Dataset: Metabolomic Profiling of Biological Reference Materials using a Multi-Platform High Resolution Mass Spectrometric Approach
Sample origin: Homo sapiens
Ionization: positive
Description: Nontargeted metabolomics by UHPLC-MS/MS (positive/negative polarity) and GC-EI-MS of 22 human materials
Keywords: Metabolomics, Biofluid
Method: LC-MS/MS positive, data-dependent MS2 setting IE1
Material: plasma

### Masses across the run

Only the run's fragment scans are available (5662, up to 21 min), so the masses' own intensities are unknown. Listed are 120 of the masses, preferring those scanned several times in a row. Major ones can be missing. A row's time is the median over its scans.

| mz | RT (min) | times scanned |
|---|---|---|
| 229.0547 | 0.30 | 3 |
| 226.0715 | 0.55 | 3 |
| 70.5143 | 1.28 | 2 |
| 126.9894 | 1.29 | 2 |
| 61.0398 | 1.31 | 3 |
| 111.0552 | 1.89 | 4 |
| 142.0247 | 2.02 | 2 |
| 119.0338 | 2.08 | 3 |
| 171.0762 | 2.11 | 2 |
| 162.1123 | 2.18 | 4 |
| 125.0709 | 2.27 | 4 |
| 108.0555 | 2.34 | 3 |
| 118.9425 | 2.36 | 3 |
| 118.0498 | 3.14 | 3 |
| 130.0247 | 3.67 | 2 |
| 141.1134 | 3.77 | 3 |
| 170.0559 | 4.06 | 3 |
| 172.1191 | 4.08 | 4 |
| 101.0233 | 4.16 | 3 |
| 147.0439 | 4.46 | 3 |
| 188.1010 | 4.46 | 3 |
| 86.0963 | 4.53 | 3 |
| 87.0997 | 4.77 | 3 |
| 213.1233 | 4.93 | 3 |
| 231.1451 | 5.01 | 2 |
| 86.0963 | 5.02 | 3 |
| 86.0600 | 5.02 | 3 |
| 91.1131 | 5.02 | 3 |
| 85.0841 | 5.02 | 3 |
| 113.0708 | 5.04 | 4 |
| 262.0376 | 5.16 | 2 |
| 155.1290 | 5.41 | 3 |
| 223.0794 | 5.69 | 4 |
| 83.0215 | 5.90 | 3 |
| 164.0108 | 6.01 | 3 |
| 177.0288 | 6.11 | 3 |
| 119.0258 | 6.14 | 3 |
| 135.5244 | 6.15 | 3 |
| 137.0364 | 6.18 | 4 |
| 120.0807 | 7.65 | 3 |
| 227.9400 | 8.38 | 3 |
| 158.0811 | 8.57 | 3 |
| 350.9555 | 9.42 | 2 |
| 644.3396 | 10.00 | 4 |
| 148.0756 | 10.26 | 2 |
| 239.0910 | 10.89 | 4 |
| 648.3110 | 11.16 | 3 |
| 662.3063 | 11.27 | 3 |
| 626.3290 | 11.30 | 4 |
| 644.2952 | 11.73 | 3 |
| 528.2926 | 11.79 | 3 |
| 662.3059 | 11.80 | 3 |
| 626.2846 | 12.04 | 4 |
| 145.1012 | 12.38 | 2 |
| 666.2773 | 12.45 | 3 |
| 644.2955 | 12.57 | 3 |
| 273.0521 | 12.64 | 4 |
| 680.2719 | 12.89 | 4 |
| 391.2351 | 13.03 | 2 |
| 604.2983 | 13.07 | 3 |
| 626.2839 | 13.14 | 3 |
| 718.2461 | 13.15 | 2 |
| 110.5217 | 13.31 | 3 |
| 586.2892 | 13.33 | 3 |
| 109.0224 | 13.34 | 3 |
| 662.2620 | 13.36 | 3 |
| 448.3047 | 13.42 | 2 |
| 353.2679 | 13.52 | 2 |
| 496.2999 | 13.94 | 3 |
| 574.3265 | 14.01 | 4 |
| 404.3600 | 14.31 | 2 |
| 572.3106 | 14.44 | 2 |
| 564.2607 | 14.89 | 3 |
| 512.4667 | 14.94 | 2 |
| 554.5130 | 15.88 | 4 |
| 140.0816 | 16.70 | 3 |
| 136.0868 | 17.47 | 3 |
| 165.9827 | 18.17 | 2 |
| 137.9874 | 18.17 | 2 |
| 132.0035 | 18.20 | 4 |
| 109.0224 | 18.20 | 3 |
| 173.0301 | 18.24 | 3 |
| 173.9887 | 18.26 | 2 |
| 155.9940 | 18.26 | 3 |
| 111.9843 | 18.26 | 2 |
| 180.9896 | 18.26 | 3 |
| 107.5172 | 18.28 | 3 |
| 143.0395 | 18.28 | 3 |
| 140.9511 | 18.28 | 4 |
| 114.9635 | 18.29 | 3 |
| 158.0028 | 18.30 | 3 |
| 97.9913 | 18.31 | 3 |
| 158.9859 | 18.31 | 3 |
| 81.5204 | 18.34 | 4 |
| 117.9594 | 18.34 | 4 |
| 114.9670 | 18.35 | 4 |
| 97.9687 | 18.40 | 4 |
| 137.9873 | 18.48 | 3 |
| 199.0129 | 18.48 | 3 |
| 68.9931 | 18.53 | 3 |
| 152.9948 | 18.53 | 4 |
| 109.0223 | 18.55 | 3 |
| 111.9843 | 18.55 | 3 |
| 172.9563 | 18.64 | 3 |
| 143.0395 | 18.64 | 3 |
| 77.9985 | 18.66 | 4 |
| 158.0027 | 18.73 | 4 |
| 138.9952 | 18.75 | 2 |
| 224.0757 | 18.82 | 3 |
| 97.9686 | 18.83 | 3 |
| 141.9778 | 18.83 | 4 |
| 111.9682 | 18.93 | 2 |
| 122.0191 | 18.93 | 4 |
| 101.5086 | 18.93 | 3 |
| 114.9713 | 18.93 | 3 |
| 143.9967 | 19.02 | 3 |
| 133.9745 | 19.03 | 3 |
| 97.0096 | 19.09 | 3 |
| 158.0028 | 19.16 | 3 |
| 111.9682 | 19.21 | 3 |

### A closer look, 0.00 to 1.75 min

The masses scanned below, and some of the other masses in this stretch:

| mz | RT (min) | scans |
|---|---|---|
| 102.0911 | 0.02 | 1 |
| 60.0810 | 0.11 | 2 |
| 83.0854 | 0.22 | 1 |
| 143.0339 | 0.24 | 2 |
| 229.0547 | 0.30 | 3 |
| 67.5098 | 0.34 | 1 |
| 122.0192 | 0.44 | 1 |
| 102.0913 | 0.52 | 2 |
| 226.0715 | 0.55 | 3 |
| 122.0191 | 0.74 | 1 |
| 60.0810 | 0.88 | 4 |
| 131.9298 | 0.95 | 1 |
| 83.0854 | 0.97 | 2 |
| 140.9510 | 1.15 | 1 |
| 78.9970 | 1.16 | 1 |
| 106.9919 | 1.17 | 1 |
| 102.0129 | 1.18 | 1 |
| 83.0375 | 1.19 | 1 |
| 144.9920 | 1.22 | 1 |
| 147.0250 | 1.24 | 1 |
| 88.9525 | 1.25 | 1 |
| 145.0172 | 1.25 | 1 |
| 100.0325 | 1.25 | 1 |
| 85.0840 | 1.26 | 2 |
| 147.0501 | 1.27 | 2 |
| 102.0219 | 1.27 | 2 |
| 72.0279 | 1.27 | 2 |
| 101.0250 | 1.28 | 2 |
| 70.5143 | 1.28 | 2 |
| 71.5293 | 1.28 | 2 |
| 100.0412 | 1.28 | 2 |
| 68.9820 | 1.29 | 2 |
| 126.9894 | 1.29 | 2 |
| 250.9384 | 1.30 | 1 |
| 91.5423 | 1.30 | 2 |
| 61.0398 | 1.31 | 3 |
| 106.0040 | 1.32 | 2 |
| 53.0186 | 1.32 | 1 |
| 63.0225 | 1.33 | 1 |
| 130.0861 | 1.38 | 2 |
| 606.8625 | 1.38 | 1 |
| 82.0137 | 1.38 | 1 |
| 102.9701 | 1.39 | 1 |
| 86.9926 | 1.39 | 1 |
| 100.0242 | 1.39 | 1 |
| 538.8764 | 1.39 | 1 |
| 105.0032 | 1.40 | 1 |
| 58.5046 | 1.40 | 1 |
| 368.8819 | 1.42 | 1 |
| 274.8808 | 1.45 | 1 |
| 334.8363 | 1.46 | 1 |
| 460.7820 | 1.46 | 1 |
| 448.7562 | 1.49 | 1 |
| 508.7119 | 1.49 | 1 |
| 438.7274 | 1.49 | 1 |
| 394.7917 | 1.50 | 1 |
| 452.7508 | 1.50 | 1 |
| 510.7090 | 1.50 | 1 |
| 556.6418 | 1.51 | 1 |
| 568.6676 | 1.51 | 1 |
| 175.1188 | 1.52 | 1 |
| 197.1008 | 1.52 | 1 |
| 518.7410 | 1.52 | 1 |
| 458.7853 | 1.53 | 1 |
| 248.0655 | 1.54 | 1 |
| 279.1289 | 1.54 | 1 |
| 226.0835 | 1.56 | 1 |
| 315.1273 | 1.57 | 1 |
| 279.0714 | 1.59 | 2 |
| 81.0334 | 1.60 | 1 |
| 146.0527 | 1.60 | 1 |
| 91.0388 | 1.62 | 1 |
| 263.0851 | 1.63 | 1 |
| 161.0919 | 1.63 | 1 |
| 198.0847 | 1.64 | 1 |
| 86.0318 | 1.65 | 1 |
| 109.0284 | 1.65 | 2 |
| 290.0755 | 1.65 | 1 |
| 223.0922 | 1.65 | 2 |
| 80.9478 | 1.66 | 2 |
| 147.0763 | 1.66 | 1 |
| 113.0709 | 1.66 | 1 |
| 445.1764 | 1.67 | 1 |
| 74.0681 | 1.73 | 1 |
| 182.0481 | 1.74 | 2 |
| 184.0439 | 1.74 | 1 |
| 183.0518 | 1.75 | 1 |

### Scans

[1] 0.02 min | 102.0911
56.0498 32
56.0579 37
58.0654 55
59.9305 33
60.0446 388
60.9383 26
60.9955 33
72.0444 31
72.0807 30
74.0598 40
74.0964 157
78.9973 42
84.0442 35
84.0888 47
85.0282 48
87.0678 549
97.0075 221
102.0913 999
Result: Composition C5H12NO+; not identified further.
Fragment ions:
  56.0498 C3H6N+ (C2H6O lost)
  58.0654 C3H8N+ (C2H4O lost)
  60.0446 C2H6NO+ (C3H6 lost)
  72.0444 C3H6NO+ (C2H6 lost)
  72.0807 C4H10N+ (CH2O lost)
  74.0598 C3H8NO+ (C2H4 lost)
  74.0964 C4H12N+ (CO lost)
  102.0913 precursor

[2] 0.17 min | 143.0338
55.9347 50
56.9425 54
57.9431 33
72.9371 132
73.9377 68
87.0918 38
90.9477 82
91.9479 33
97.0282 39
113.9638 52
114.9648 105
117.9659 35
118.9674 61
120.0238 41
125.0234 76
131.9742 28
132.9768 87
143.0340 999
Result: Likely formula C6H6O4 ([M+H]+, ion C6H7O4+).

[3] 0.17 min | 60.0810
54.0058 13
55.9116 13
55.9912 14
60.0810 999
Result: Best ion formula, uncertain: C3H10N+. Possibly formed in the source.

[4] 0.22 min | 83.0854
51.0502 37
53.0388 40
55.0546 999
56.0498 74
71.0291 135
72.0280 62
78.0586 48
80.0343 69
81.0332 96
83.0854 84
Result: Composition C6H11+; not identified further.
Fragment ions:
  55.0546 C4H7+ (C2H4 lost)
  83.0854 precursor
Ranked candidates for C6H12O [M+H-H2O]+:
  3-Hexen-1-ol, CCC=CCCO: 23%
  1-hexen-3-ol, C=CC(O)CCC: 8%
  Cyclohexanol, OC1CCCCC1: 6%
  other: 63%

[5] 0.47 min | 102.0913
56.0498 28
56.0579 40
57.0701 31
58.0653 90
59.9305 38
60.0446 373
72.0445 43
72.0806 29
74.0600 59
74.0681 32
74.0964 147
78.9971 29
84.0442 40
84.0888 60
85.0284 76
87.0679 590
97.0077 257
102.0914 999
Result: Composition C5H12NO+; not identified further.
Fragment ions:
  56.0498 C3H6N+ (C2H6O lost)
  57.0701 C4H9+ (CH3NO lost)
  58.0653 C3H8N+ (C2H4O lost)
  60.0446 C2H6NO+ (C3H6 lost)
  72.0445 C3H6NO+ (C2H6 lost)
  72.0806 C4H10N+ (CH2O lost)
  74.0600 C3H8NO+ (C2H4 lost)
  74.0964 C4H12N+ (CO lost)
  102.0914 precursor

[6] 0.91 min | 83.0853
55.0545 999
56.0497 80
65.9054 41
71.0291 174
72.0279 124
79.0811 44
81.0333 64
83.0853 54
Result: Composition C6H11+; not identified further.
Fragment ions:
  55.0545 C4H7+ (C2H4 lost)
  83.0853 precursor
Ranked candidates for C6H12O [M+H-H2O]+:
  3-Hexen-1-ol, CCC=CCCO: 23%
  1-hexen-3-ol, C=CC(O)CCC: 8%
  Cyclohexanol, OC1CCCCC1: 6%
  other: 63%

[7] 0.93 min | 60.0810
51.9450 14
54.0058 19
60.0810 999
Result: Best ion formula, uncertain: C3H10N+. Possibly formed in the source.

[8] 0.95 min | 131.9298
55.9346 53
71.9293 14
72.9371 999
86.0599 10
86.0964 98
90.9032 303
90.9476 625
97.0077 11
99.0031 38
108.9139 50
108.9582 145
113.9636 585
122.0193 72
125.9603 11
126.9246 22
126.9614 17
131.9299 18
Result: Reads as inorganic or metal-containing ion.

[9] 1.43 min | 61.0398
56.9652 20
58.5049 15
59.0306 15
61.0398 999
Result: Best ion formula, uncertain: CH5N2O+. This ion alone may not settle the call.

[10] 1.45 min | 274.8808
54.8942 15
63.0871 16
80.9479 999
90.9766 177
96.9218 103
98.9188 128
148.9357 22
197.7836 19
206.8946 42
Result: Reads as inorganic or metal-containing ion.

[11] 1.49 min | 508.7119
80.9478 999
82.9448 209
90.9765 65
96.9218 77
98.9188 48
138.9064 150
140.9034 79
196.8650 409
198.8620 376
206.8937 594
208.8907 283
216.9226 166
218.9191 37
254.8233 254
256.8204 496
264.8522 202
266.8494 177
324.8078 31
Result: Reads as inorganic or metal-containing ion.

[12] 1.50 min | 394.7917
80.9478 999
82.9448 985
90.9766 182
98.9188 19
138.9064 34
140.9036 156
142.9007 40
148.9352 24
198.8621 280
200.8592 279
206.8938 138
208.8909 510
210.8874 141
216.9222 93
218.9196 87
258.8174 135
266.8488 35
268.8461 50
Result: Reads as inorganic or metal-containing ion.

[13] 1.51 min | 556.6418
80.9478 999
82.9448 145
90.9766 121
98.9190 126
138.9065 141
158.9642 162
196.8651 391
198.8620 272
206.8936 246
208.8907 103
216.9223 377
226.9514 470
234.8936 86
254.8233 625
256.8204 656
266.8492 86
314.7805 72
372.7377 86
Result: Reads as inorganic or metal-containing ion.

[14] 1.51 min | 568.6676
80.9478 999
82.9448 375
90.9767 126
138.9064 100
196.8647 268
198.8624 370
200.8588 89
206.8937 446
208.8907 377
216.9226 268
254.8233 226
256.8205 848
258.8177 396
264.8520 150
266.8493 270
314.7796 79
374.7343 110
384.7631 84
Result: Reads as inorganic or metal-containing ion.

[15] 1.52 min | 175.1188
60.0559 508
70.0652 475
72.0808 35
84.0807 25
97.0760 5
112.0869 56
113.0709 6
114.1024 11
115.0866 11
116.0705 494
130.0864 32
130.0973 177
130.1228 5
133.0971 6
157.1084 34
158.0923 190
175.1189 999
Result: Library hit: Arginine; C6H14N4O2; [M+H]+; N=C(N)NCCCC(N)C(=O)O. (Carboxylic acids and derivatives).
Fragment ions:
  70.0652 C4H8N+
  72.0808 C4H10N+
  112.0869 C5H10N3+ (CH5NO2 lost)
  113.0709 C5H9N2O+ (CH6N2O lost)
  114.1024 C5H12N3+ (CH3NO2 lost)
  115.0866 C5H11N2O+ (CH4N2O lost)
  116.0705 C5H10NO2+ from *CCCC(N)C(=O)O
  130.0973 C5H12N3O+ (CH3NO lost)
  157.1084 C6H13N4O+ (H2O lost)
  158.0923 C6H12N3O2+ (NH3 lost)
  175.1189 precursor

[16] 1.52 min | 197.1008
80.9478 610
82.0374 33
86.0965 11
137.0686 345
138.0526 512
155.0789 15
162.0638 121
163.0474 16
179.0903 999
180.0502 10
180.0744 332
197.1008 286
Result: Appears at about the same time as scan 15, and together they fit one molecule, C6H14N4O2, as [M+H]+ there and [M+Na]+ here. Level 2: Arginine | C6H14N4O2 | [M+Na]+ | N=C(N)NCCCC(N)C(=O)O. Class: Organic acids and derivatives / Carboxylic acids and derivatives.
Fragment ions:
  137.0686 C5H10N2NaO+ (CH4N2O lost)
  138.0526 C5H9NNaO2+ (CH5N3 lost)
  155.0789 C5H12N2NaO2+ (CH2N2 lost)
  179.0903 C6H12N4NaO+ (H2O lost)
  180.0744 C6H11N3NaO2+ (NH3 lost)
  197.1008 precursor

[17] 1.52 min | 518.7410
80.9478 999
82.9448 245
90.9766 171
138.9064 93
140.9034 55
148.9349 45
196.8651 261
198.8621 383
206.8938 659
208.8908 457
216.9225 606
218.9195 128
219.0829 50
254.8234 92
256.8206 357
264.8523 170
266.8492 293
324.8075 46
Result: Reads as inorganic or metal-containing ion.

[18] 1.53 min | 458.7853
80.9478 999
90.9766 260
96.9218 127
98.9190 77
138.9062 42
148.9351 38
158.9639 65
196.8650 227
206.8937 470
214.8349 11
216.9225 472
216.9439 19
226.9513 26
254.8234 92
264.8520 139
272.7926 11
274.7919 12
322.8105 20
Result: Reads as inorganic or metal-containing ion.

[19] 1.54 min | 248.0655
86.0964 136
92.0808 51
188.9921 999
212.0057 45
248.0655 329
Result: Best ion formula, uncertain: C7H16NNaO5P+.
Fragment ions:
  86.0964 C5H12N+
  188.9921 C4H7NaO5P+ (C3H9N lost)
  248.0655 precursor

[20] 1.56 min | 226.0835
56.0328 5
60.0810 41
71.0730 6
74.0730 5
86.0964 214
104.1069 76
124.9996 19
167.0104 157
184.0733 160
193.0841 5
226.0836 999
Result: Composition C7H17NO5P+; not identified further.
Fragment ions:
  60.0810 C3H10N+
  86.0964 C5H12N+
  104.1069 C5H14NO+
  124.9996 C2H6O4P+
  167.0104 C4H8O5P+ (C3H9N lost)
  184.0733 C5H15NO4P+ (C2H2O lost)
  226.0836 precursor
Ranked candidates for C7H17NO5P [M]+:
  2-[acetyloxy(hydroxy)phosphoryl]oxyethyl-trimethylazanium, CC(=O)OP(=O)(O)OCC[N+](C)(C)C: 10%
  2-[hydroxy(2-oxoethoxy)phosphoryl]oxyethyl-trimethylazanium, C[N+](C)(C)CCOP(=O)(O)OCC=O: 7%
  other: 83%

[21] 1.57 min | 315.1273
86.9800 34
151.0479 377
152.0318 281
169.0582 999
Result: Composition C10H20N4NaO6+; not identified further. Likely class: Carboxylic acids and derivatives.
Fragment ions:
  151.0479 C5H8N2NaO2+
  152.0318 C5H7NNaO3+
  169.0582 C5H10N2NaO3+

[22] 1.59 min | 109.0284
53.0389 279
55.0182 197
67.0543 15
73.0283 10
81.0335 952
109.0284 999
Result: Composition C6H5O2+; not identified further.
Fragment ions:
  53.0389 C4H5+ (C2O2 lost)
  55.0182 C3H3O+ (C3H2O lost)
  81.0335 C5H5O+ (CO lost)
  109.0284 precursor

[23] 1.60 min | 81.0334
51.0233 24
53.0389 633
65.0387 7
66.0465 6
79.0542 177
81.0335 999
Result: Composition C5H5O+; not identified further.
Fragment ions:
  53.0389 C4H5+ (CO lost)
  81.0335 precursor

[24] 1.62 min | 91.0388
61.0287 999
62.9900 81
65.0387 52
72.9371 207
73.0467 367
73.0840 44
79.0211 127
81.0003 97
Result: Likely formula C3H6O3 ([M+H]+, ion C3H7O3+).
Fragment ions:
  61.0287 C2H5O2+ (CH2O lost)
Ranked candidates for C3H6O3 [M+H]+:
  3-hydroxypropionic acid, O=C(O)CCO: 31%
  Dihydroxyacetone, O=C(CO)CO: 8%
  other: 61%

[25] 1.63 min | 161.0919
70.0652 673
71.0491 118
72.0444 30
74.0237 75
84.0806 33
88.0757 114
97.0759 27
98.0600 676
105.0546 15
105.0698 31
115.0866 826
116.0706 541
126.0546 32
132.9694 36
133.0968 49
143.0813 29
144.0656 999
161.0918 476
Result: Composition C6H13N2O3+; not identified further. Likely class: Carboxylic acids and derivatives.
Fragment ions:
  70.0652 C4H8N+ (C2H5NO3 lost)
  71.0491 C4H7O+ (C2H6N2O2 lost)
  74.0237 C2H4NO2+ (C4H9NO lost)
  88.0757 C4H10NO+ (C2H3NO2 lost)
  98.0600 C5H8NO+ (CH5NO2 lost)
  115.0866 C5H11N2O+ (CH2O2 lost)
  116.0706 C5H10NO2+ (CH3NO lost)
  133.0968 C5H13N2O2+ (CO lost)
  144.0656 C6H10NO3+ (NH3 lost)
  161.0918 precursor
Ranked candidates for C6H12N2O3 [M+H]+:
  2-amino-5-formamidopentanoic acid, NC(CCCNC=O)C(=O)O: 26%
  5-amino-2-formamidopentanoic acid, NCCCC(NC=O)C(=O)O: 5%
  other: 69%

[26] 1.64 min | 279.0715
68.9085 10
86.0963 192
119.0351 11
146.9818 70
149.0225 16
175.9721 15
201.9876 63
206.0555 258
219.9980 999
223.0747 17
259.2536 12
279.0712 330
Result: Likely formula C7H17N2O6P ([M+Na]+, ion C7H17N2NaO6P+).
Fragment ions:
  86.0963 C5H12N+
  146.9818 C2H5NaO4P+
  206.0555 C5H14NNaO4P+ (C2H3NO2 lost)
  219.9980 C4H8NNaO6P+ (C3H9N lost)
  279.0712 precursor
Ranked candidates for C7H17N2O6P [M+Na]+:
  C[N+](C)(C)CCOP(=O)([O-])OCC(=O)NO (in silico): 10%
  other: 90%

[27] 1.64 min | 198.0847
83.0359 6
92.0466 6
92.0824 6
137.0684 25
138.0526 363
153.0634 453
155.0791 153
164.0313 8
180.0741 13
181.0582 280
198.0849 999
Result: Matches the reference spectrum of Citrulline. Formula C6H13N3O3, ion [M+Na]+, structure NC(=O)NCCCC(N)C(=O)O. Class: Carboxylic acids and derivatives.
Fragment ions:
  92.0466 C4H7NNa+
  137.0684 C5H10N2NaO+ (CH3NO2 lost)
  138.0526 C5H9NNaO2+ (CH4N2O lost)
  153.0634 C5H10N2NaO2+ (CH3NO lost)
  155.0791 C5H12N2NaO2+ (HNCO lost)
  180.0741 C6H11N3NaO2+ (H2O lost)
  181.0582 C6H10N2NaO3+ (NH3 lost)
  198.0849 precursor

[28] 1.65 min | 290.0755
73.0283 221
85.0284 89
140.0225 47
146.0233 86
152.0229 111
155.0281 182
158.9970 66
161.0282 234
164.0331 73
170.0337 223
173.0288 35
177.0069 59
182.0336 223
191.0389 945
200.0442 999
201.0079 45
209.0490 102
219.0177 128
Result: Small ions: 85.0284 C4H5O2+, 73.0283 C3H5O2+. Formula: undetermined. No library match.

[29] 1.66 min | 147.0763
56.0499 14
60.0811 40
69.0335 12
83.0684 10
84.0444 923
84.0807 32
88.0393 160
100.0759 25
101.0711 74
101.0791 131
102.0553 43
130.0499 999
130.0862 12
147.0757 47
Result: Level 2: Glutamine | C5H10N2O3 | [M+H]+ | NC(=O)CCC(N)C(=O)O. Compound class: Carboxylic acids and derivatives.
Fragment ions:
  56.0499 C3H6N+ (C2H5NO3 lost)
  84.0444 C4H6NO+ (CH5NO2 lost)
  101.0711 C4H9N2O+ (CH2O2 lost)
  102.0553 C4H8NO2+ (CH3NO lost)
  130.0499 C5H8NO3+ (NH3 lost)
  147.0757 precursor

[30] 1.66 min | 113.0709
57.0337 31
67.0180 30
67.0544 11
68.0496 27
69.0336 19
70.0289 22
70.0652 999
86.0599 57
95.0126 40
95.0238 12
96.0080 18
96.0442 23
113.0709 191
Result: Likely formula C5H8N2O ([M+H]+, ion C5H9N2O+).
Fragment ions:
  70.0652 C4H8N+ (HNCO lost)
  86.0599 C4H8NO+ (HCN lost)
  113.0709 precursor

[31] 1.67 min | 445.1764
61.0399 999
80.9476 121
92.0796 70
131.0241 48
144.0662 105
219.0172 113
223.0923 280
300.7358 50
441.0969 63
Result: Likely formula C7H14N2O6 ([2M+H]+, ion C14H29N4O12+). This ion alone may not settle the call.
Fragment ions:
  144.0662 C6H10NO3+
  223.0923 C7H15N2O6+

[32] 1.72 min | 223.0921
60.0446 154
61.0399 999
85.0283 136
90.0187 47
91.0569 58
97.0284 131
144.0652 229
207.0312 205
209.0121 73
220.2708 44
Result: Comes out with scan 31, and together they fit one molecule, C7H14N2O6, as [2M+H]+ there and [M+H]+ here. [M+H]+ of C7H14N2O6; best candidate, uncertain: NC(=O)NC1OC(CO)C(O)C(O)C1O. Likely class: Organooxygen compounds.
Fragment ions:
  60.0446 C2H6NO+
  85.0283 C4H5O2+
  90.0187 C2H4NO3+
  97.0284 C5H5O2+
  144.0652 C6H10NO3+ (CH5NO3 lost)
Ranked candidates for C7H14N2O6 [M+H]+:
  NC(=O)NC1OC(CO)C(O)C(O)C1O: 56%
  other: 44%

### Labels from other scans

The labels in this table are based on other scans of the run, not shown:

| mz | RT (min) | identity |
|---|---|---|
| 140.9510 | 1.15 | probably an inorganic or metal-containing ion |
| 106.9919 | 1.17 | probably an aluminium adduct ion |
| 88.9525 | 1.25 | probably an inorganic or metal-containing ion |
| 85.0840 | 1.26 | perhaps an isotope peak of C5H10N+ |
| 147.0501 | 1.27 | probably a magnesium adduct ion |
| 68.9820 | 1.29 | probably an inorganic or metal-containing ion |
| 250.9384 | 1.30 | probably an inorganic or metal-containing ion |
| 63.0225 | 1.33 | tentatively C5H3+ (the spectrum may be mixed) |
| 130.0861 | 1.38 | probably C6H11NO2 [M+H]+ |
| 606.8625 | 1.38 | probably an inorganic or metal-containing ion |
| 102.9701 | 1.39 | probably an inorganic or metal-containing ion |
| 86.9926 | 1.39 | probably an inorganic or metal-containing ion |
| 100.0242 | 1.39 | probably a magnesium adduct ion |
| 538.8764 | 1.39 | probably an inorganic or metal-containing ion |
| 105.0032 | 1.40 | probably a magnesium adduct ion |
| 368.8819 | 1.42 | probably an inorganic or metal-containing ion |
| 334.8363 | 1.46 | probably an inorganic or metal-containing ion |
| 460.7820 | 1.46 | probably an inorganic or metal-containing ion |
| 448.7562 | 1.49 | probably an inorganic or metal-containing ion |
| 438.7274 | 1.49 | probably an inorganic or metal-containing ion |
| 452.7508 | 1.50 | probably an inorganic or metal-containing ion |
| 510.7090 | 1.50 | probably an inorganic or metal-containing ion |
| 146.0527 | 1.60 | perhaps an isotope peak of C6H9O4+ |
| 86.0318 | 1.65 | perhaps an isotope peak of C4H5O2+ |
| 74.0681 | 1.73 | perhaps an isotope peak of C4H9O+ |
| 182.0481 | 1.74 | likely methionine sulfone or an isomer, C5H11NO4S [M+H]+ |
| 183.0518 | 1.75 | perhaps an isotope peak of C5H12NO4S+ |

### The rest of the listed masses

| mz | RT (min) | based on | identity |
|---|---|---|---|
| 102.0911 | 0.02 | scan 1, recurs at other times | C5H12NO+ (perhaps background, or a peak's tail) |
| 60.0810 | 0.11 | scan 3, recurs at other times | tentatively C3H10N+ (perhaps background, or a peak's tail) |
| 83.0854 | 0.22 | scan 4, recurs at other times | C6H11+ (perhaps background, or a peak's tail) |
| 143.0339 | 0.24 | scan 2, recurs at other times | probably C6H6O4 [M+H]+ (perhaps background, or a peak's tail) |
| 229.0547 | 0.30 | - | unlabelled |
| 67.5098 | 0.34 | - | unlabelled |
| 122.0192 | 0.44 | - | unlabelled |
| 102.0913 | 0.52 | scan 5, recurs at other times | C5H12NO+ (perhaps background, or a peak's tail) |
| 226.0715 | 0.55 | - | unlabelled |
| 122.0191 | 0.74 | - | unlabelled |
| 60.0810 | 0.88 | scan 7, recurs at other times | tentatively C3H10N+ (perhaps background, or a peak's tail) |
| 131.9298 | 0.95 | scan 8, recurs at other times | probably an inorganic or metal-containing ion (perhaps background, or a peak's tail) |
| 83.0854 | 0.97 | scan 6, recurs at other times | C6H11+ (perhaps background, or a peak's tail) |
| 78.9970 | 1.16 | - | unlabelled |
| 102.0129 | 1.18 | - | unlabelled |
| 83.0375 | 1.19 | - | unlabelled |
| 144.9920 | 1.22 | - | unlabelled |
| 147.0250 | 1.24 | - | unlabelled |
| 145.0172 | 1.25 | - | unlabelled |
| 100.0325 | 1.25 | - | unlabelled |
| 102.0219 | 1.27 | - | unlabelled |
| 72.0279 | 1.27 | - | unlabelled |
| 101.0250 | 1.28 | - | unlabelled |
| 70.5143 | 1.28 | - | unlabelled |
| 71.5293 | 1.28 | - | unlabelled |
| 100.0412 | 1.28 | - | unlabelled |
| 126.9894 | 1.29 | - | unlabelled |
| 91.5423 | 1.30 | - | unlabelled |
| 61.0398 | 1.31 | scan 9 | tentatively CH5N2O+ |
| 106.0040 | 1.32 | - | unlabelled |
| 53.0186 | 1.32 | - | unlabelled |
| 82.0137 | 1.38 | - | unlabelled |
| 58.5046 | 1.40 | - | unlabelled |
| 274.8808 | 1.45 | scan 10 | probably an inorganic or metal-containing ion |
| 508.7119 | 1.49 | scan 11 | probably an inorganic or metal-containing ion |
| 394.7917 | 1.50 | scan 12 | probably an inorganic or metal-containing ion |
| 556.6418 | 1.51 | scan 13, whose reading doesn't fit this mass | unlabelled |
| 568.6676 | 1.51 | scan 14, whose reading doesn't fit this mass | unlabelled |
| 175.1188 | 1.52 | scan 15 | putatively Arginine, C6H14N4O2 [M+H]+ |
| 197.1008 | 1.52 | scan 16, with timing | probably [M+Na]+ of the molecule that gives 175.1188 (putatively Arginine) |
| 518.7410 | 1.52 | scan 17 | probably an inorganic or metal-containing ion |
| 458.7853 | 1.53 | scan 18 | probably an inorganic or metal-containing ion |
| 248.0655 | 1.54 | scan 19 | tentatively C7H16NNaO5P+ |
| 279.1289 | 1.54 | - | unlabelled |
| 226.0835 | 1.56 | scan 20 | C7H17NO5P+ |
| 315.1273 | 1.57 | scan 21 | C10H20N4NaO6+ |
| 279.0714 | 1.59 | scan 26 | probably C7H17N2O6P [M+Na]+ |
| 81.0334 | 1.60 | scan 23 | C5H5O+ |
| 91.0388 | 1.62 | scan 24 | probably C3H6O3 [M+H]+ |
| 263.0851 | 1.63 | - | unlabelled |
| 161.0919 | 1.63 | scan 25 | C6H13N2O3+ |
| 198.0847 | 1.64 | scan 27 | putatively Citrulline, C6H13N3O3 [M+Na]+ |
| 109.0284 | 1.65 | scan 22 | C6H5O2+ |
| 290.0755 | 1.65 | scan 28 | unlabelled |
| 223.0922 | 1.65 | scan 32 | tentatively NC(=O)NC1OC(CO)C(O)C(O)C1O, C7H14N2O6 [M+H]+ |
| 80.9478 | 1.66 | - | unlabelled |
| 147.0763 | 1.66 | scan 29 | putatively Glutamine, C5H10N2O3 [M+H]+ |
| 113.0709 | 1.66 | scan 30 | probably C5H8N2O [M+H]+ |
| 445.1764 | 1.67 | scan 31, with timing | probably [2M+H]+ of the molecule that gives 223.0922 (tentatively NC(=O)NC1OC(CO)C(O)C(O)C1O) |
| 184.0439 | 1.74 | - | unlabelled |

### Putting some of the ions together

- At 1.52 min, 2 masses probably come from one molecule, putatively Arginine (C6H14N4O2): 175.1188 [M+H]+ and 197.1008 [M+Na]+.
- At 1.65 min, 2 masses probably come from one molecule, tentatively NC(=O)NC1OC(CO)C(O)C(O)C1O (C7H14N2O6): 223.0922 [M+H]+ and 445.1764 [2M+H]+.